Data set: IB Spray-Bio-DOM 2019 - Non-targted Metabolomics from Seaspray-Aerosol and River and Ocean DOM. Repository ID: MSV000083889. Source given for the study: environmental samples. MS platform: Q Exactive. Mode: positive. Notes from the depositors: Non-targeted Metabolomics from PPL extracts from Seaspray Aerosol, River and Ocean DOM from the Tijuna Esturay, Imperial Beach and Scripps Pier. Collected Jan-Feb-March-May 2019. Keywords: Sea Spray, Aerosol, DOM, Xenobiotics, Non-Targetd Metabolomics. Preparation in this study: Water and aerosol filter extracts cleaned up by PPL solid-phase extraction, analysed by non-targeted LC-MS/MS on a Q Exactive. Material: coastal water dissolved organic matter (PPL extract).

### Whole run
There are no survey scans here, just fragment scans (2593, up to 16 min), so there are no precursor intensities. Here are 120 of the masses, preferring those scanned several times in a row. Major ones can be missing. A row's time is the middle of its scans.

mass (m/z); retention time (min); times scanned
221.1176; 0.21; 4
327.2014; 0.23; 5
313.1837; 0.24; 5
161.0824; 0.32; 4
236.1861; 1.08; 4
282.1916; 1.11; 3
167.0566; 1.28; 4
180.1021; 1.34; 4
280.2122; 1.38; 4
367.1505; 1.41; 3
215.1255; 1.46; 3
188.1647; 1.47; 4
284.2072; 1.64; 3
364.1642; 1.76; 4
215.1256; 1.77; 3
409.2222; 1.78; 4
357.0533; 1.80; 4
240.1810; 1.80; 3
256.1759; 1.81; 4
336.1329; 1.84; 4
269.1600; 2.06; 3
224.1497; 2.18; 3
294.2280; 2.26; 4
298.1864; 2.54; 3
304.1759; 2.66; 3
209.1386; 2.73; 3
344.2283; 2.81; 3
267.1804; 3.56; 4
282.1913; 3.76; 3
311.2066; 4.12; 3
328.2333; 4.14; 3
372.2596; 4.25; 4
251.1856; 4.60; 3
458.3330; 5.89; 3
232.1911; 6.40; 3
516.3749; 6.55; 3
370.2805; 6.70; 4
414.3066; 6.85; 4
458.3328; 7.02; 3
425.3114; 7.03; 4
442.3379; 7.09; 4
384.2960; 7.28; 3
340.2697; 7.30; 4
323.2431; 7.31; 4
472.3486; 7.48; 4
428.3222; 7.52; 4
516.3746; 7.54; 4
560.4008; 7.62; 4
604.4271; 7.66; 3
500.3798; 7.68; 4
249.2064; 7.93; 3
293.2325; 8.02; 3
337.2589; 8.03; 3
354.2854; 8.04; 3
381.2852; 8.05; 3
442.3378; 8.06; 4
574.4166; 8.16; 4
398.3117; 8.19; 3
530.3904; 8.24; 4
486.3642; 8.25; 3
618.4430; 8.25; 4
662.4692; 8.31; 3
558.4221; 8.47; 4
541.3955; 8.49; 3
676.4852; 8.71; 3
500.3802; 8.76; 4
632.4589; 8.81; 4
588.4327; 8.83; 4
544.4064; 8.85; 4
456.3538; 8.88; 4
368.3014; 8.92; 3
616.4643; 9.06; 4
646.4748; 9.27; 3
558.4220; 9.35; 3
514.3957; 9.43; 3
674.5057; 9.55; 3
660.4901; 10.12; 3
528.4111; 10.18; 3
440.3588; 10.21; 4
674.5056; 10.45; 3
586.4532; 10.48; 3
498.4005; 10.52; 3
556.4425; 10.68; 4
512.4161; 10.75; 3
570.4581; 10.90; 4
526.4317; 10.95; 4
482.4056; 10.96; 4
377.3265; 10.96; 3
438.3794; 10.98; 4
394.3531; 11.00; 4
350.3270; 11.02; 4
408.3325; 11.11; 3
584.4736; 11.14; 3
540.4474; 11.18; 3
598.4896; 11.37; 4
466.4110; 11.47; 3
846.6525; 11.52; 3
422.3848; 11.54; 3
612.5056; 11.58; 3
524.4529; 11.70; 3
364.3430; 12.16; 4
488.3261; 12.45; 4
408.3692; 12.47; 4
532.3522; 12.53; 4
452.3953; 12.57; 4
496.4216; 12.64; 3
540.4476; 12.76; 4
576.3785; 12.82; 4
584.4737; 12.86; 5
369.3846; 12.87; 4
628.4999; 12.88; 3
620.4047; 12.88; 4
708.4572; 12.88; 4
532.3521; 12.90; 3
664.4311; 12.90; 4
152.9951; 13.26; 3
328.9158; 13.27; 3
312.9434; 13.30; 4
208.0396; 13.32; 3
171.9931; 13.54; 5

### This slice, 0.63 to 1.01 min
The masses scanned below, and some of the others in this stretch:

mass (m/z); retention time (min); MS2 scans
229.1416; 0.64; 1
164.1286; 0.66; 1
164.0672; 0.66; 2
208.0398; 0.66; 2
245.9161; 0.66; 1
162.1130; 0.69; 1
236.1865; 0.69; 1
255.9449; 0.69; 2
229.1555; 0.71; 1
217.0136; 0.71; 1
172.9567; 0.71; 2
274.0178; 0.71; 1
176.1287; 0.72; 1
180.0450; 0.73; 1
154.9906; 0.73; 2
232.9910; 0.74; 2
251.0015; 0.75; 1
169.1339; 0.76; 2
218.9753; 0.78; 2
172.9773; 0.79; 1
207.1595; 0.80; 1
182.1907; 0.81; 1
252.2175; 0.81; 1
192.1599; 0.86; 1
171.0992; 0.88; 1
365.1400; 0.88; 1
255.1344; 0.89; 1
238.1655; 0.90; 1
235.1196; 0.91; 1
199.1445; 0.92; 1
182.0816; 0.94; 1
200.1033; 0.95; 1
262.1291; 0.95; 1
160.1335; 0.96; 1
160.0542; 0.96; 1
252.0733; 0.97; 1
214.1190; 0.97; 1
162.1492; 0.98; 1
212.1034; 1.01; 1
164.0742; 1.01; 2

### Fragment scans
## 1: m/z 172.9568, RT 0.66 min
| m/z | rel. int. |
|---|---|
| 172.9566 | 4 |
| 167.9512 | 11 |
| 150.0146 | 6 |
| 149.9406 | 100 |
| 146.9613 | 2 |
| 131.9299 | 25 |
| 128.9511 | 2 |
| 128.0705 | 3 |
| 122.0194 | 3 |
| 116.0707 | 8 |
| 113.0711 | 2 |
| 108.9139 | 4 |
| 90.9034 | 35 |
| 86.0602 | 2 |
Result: Reads as inorganic or metal-containing ion.

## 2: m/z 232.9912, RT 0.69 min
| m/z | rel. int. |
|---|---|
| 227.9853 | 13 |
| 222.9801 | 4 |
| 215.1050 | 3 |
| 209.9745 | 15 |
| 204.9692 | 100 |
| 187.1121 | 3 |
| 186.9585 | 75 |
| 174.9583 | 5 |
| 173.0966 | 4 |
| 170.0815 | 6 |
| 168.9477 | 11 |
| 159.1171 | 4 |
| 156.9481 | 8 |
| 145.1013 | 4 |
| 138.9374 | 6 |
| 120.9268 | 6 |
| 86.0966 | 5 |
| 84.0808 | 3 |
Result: Reads as inorganic or metal-containing ion.

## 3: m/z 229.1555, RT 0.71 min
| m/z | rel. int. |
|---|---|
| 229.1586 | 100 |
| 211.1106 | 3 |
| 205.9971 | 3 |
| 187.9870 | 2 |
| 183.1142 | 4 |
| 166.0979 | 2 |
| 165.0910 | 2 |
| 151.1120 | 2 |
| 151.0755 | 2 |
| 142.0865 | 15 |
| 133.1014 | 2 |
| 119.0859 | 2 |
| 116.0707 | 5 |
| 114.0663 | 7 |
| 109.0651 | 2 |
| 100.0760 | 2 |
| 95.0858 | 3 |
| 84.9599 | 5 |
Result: Precursor loses C2H6O to 183.1142. Fragments with one fitting formula: 142.0865 C7H12NO2+, 119.0859 C9H11+, 116.0707 C5H10NO2+, 109.0651 C7H9O+, 95.0858 C7H11+.

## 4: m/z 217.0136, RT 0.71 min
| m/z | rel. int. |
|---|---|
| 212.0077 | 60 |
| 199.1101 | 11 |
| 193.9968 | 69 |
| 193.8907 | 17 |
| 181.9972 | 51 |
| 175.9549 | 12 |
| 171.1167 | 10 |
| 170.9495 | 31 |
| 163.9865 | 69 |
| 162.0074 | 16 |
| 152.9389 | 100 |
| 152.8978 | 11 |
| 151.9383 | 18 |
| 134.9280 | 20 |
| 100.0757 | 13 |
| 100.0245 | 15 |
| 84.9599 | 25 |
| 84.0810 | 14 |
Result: Unassigned.

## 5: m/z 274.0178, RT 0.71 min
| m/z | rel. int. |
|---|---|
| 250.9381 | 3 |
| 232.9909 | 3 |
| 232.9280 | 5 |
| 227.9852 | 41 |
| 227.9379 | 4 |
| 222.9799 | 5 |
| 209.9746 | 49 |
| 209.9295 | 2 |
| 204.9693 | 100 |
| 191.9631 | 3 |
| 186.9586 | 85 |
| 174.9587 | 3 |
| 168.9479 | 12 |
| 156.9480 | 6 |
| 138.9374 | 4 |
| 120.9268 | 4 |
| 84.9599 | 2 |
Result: Reads as inorganic or metal-containing ion.

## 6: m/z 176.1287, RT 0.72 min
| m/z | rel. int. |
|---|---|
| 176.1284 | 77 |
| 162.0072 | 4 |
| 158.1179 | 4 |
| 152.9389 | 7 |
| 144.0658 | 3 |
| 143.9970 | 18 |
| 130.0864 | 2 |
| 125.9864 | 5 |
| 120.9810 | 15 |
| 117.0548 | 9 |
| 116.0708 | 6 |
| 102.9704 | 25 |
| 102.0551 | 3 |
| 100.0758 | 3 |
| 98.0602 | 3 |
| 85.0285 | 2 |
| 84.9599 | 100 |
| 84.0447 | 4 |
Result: Ion formula C8H18NO3+; adduct and structure open. Some main peaks are unassigned, so the spectrum may be mixed.

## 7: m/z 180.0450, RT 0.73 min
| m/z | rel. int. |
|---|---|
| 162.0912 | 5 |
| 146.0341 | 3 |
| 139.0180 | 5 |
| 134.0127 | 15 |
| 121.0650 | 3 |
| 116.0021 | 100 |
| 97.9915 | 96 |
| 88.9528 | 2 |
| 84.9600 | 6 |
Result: Likely calcium adduct ion: CaC6H10N3O+.

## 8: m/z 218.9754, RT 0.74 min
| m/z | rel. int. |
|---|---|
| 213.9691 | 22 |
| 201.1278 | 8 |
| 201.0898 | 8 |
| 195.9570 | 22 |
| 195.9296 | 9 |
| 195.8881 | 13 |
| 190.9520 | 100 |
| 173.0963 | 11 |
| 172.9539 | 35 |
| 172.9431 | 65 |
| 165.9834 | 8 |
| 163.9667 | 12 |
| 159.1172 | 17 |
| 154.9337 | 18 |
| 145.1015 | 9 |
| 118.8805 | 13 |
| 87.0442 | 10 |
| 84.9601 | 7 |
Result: Reads as inorganic or metal-containing ion.

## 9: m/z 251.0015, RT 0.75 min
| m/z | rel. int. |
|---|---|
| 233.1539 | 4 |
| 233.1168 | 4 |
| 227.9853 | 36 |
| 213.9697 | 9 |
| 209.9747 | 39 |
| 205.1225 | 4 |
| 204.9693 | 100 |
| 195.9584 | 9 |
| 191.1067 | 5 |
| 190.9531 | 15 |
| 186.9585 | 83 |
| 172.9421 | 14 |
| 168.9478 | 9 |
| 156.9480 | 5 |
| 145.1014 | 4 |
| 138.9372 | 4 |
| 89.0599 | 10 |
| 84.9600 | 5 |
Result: Reads as inorganic or metal-containing ion.

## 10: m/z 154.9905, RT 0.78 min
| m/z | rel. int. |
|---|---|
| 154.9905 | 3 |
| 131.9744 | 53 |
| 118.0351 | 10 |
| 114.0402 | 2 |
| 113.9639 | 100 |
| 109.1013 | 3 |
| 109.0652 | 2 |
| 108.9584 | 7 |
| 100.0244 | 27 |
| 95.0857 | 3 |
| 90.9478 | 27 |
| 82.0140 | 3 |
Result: Likely iron adduct ion: FeC4H7N2O+.

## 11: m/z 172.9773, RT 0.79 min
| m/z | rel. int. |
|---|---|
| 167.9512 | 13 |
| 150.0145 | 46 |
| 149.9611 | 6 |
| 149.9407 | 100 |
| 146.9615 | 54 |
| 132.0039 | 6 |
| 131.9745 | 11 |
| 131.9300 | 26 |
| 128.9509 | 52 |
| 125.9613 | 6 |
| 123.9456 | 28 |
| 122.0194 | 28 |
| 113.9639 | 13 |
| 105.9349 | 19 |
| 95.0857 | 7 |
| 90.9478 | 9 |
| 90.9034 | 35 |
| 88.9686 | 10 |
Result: Reads as inorganic or metal-containing ion.

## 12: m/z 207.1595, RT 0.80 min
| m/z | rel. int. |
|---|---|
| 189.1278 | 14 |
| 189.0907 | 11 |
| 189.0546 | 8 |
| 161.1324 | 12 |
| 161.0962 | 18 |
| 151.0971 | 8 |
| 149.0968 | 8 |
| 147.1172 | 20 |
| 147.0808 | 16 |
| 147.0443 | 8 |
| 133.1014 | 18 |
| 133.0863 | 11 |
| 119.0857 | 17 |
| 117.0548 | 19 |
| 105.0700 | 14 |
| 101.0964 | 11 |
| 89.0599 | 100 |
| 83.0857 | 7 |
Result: [M+H]+ of C10H22O4; best candidate, uncertain: Triethylene glycol monobutyl ether, CCCCOCCOCCOCCO. Class: Organooxygen compounds.
Structure candidates for C10H22O4 [M+H]+, most likely first: Triethylene glycol monobutyl ether, CCCCOCCOCCOCCO: 54%; not listed: 46%

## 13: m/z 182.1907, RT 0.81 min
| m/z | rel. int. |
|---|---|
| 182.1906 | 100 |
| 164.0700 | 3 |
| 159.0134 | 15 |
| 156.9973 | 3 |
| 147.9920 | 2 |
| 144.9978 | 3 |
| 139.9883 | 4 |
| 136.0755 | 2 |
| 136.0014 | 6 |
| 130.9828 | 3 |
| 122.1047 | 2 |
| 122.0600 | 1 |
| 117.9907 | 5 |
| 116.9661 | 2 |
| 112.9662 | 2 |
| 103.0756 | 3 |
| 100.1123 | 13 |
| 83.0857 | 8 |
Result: Tentative composition C12H24N+.

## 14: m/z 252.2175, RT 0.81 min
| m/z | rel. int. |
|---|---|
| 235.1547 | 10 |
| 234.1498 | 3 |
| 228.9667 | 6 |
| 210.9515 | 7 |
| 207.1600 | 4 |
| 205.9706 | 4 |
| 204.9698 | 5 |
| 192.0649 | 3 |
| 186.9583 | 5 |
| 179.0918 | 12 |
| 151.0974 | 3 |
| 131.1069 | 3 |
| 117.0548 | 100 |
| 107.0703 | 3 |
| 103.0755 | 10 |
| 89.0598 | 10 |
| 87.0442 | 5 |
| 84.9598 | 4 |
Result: Tentative composition C12H30NO4+.

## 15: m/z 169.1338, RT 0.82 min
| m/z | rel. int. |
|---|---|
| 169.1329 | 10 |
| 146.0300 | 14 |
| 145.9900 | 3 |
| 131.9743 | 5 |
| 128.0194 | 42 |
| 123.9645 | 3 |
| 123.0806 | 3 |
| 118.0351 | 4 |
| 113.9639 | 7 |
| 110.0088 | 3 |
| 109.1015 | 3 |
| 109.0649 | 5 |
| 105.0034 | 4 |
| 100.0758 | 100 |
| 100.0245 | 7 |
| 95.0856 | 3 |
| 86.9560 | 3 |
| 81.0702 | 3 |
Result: Fragment formulas: 109.0649 C7H9O+, 100.0758 C5H10NO+. Tentative composition C9H17N2O+.

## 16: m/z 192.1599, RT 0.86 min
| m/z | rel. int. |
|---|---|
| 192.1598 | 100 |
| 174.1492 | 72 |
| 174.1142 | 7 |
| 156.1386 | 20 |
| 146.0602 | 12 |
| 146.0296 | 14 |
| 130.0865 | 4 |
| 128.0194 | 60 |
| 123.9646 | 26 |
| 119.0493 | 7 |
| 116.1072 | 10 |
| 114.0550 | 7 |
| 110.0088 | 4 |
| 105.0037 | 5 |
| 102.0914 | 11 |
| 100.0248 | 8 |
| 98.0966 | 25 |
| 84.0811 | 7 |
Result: Precursor loses H2O to 174.1492, 2 H2O to 156.1386. Assigned ions: 174.1492 C9H20NO2+, 156.1386 C9H18NO+, 98.0966 C6H12N+. [M+H]+ of C9H21NO3; best candidate, uncertain: Triisopropanolamine, CC(O)CN(CC(C)O)CC(C)O. Class: Organonitrogen compounds.
Structure candidates for C9H21NO3 [M+H]+, most likely first: Triisopropanolamine, CC(O)CN(CC(C)O)CC(C)O: 68%; not listed: 32%

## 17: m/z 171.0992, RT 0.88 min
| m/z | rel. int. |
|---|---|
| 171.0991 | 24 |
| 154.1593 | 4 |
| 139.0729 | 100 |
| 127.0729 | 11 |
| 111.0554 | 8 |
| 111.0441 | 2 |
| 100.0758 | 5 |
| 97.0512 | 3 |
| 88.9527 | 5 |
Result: C5H11N6O+; most likely C5H10N6O as [M+H]+. No structure assigned. Class: Triazines.
Structure candidates for C5H10N6O [M+H]+, most likely first: 2-N-(methoxymethyl)-1,3,5-triazine-2,4,6-triamine, COCNc1nc(N)nc(N)n1: 46%; not listed: 54%

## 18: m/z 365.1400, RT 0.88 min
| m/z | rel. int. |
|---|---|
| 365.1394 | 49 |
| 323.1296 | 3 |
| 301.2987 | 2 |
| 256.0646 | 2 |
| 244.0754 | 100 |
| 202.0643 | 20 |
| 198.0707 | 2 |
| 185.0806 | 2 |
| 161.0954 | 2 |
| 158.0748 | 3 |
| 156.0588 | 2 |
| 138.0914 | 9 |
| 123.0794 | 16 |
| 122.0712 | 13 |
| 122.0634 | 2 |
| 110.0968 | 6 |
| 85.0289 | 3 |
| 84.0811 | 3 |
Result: Fragments with one fitting formula: 138.0914 C8H12NO+, 122.0712 C6H8N3+, 110.0968 C7H12N+.

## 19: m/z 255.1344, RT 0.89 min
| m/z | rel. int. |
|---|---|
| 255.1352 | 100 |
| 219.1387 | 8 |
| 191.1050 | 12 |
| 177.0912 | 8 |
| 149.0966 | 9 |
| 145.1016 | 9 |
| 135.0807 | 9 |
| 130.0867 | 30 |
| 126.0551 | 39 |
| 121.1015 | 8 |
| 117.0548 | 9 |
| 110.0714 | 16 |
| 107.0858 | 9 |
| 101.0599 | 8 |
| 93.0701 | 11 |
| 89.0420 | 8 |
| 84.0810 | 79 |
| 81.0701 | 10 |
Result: Ion formula C12H19N2O4+; adduct and structure open. A better scan would help confirm this.

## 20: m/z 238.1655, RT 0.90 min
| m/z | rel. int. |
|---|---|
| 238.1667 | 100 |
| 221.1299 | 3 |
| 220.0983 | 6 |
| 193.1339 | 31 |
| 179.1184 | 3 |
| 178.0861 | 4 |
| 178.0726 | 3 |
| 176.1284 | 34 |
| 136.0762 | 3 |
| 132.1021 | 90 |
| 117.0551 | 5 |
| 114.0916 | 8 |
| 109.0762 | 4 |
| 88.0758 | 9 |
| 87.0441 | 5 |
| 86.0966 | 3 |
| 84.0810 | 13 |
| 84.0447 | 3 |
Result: Fragments with one fitting formula: 132.1021 C6H14NO2+, 88.0758 C4H10NO+.

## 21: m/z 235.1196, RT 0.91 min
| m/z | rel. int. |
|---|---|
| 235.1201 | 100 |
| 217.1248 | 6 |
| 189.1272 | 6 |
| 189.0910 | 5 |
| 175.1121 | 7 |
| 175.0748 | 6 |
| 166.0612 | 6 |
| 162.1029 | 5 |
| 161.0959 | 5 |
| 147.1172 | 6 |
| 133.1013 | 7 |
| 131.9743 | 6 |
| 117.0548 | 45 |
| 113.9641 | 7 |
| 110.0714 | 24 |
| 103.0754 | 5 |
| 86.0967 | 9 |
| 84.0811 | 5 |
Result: Fragments with one fitting formula: 162.1029 C9H12N3+, 161.0959 C11H13O+, 117.0548 C5H9O3+, 110.0714 C5H8N3+, 86.0967 C5H12N+. Often a marker: 110.0714 (histidine immonium), 86.0967 (leucine or isoleucine immonium); isomers are possible.

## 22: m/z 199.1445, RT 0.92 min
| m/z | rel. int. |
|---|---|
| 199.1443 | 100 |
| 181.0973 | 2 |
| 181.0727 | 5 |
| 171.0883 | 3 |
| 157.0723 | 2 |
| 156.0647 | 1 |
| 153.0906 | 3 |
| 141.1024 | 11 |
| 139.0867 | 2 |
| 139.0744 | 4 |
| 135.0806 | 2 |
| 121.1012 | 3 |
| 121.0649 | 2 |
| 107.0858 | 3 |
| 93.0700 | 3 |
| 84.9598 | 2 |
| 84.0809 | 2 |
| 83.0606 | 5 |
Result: Fragments with one fitting formula: 141.1024 C7H13N2O+, 121.1012 C9H13+, 107.0858 C8H11+, 93.0700 C7H9+, 83.0606 C4H7N2+.

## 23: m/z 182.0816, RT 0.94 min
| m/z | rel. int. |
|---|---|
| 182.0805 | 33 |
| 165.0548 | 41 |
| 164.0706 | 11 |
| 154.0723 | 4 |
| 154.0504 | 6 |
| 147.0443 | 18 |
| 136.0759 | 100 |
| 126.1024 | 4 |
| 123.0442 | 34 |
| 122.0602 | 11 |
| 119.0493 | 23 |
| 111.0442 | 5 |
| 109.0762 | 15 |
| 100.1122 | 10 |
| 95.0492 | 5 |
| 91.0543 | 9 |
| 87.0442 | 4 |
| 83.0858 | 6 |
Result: Tentative: Tyrosine (C9H11NO3, [M+H]+), NC(Cc1ccc(O)cc1)C(=O)O, or a close isomer. Class: Carboxylic acids and derivatives.

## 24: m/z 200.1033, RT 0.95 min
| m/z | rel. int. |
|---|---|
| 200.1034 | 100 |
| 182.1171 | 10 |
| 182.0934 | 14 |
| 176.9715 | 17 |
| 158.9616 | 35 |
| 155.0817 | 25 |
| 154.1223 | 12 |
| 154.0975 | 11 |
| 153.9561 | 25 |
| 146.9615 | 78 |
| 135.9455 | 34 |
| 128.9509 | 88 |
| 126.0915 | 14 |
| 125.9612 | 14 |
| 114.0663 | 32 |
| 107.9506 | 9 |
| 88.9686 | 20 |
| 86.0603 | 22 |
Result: Precursor loses H2O to 182.0934, CH3NO to 155.0817, CH2O2 to 154.0975. Tentative composition C8H14N3O3+. A better scan would help confirm this. Some main peaks are unassigned, so the spectrum may be mixed.

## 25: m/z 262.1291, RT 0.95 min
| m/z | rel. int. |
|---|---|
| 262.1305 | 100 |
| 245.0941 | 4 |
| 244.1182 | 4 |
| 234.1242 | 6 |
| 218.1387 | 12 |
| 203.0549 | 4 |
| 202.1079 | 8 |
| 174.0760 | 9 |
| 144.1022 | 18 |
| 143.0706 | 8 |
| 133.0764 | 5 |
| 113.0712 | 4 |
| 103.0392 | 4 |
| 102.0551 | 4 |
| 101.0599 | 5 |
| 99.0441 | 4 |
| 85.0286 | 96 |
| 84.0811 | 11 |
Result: Assigned ions: 218.1387 C10H20NO4+, 144.1022 C7H14NO2+, 85.0286 C4H5O2+, 84.0811 C5H10N+. Level 3: CAR 4:1;O2 | C11H19NO6 | [M+H]+.

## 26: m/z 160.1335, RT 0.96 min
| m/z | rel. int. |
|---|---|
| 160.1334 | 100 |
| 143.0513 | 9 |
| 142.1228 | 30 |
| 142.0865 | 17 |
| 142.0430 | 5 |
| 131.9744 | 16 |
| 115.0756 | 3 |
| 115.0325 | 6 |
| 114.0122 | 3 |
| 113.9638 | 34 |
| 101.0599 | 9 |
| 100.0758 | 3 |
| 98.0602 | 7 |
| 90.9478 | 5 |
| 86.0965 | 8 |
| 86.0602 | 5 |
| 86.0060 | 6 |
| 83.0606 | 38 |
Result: Precursor loses H2O to 142.1228, C3H9N to 101.0599. Ion formula C8H18NO2+; adduct and structure open.

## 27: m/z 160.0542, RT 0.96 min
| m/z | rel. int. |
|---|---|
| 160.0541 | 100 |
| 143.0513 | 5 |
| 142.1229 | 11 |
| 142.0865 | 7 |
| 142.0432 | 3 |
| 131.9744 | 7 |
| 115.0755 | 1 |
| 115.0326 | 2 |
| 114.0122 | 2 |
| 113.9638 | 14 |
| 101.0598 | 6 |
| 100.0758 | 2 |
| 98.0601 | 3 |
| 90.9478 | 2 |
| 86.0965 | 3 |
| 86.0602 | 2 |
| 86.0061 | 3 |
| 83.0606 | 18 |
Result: Precursor loses H2O to 142.0432, CH3NO to 115.0326, C2H6O to 114.0122. Fragments with one fitting formula: 101.0598 C5H9O2+, 100.0758 C5H10NO+, 98.0601 C5H8NO+, 86.0602 C4H8NO+, 83.0606 C4H7N2+.

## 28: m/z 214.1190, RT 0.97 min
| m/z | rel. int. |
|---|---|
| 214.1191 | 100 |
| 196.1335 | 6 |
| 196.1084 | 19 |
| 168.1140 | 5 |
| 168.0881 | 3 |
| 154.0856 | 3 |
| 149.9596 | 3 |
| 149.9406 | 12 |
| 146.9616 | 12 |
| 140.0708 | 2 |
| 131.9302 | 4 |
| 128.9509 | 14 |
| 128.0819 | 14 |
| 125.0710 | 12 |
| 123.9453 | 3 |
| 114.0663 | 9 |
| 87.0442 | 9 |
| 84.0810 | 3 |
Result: Precursor loses H2O to 196.1084, CH2O2 to 168.1140. Tentative composition C9H16N3O3+. The call may need more than this one scan.

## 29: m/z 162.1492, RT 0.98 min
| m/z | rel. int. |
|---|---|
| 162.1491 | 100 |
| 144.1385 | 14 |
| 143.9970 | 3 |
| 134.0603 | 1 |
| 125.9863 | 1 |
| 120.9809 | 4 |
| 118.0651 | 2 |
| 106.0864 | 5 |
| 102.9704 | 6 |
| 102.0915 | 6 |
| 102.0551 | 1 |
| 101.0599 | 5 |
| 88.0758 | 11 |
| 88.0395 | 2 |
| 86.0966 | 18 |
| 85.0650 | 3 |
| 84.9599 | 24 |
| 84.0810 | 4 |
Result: Precursor loses H2O to 144.1385, C4H8 to 106.0864. C8H20NO2+; most likely C8H19NO2 as [M+H]+. No structure assigned.
Structure candidates, most likely first: 2-[butyl(2-hydroxyethyl)amino]ethanol, CCCCN(CCO)CCO as [M+H]+: 12%; octanoate, CCCCCCCC(=O)O as [M+NH4]+: 4%; not listed: 84%

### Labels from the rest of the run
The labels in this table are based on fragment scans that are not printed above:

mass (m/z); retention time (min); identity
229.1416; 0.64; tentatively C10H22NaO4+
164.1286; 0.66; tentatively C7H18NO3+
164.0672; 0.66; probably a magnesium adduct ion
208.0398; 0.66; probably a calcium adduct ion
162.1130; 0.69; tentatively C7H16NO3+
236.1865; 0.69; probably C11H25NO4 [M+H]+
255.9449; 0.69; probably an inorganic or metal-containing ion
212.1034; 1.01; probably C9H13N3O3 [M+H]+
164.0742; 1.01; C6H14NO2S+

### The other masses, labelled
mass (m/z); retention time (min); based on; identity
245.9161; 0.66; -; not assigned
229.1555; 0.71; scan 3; not assigned
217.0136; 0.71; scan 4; not assigned
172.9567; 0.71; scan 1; probably an inorganic or metal-containing ion
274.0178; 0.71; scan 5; probably an inorganic or metal-containing ion
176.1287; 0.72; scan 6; probably C8H18NO3+ (the spectrum may be mixed)
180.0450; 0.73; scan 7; probably a calcium adduct ion
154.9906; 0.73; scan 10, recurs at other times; probably an iron adduct ion (perhaps background, or a peak's tail)
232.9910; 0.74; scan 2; probably an inorganic or metal-containing ion
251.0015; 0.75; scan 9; probably an inorganic or metal-containing ion
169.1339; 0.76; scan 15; tentatively C9H17N2O+
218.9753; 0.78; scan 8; probably an inorganic or metal-containing ion
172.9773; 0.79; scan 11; probably an inorganic or metal-containing ion
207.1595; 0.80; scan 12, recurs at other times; tentatively Triethylene glycol monobutyl ether, C10H22O4 [M+H]+, usually a lab contaminant (perhaps background, or a peak's tail)
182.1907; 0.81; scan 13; tentatively C12H24N+
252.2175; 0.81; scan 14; tentatively C12H30NO4+
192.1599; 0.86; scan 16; tentatively Triisopropanolamine, C9H21NO3 [M+H]+, usually a lab contaminant
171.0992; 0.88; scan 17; probably C5H10N6O [M+H]+
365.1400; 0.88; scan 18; not assigned
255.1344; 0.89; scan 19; probably C12H19N2O4+
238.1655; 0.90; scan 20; not assigned
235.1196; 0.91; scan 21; not assigned
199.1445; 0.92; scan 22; not assigned
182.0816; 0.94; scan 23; tentatively Tyrosine or an isomer, C9H11NO3 [M+H]+
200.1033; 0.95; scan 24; tentatively C8H14N3O3+ (the spectrum may be mixed)
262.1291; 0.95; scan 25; CAR 4:1;O2, C11H19NO6 [M+H]+
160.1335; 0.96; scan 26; probably C8H18NO2+
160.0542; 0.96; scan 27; not assigned
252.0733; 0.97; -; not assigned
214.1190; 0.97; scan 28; tentatively C9H16N3O3+
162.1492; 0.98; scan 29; probably C8H19NO2 [M+H]+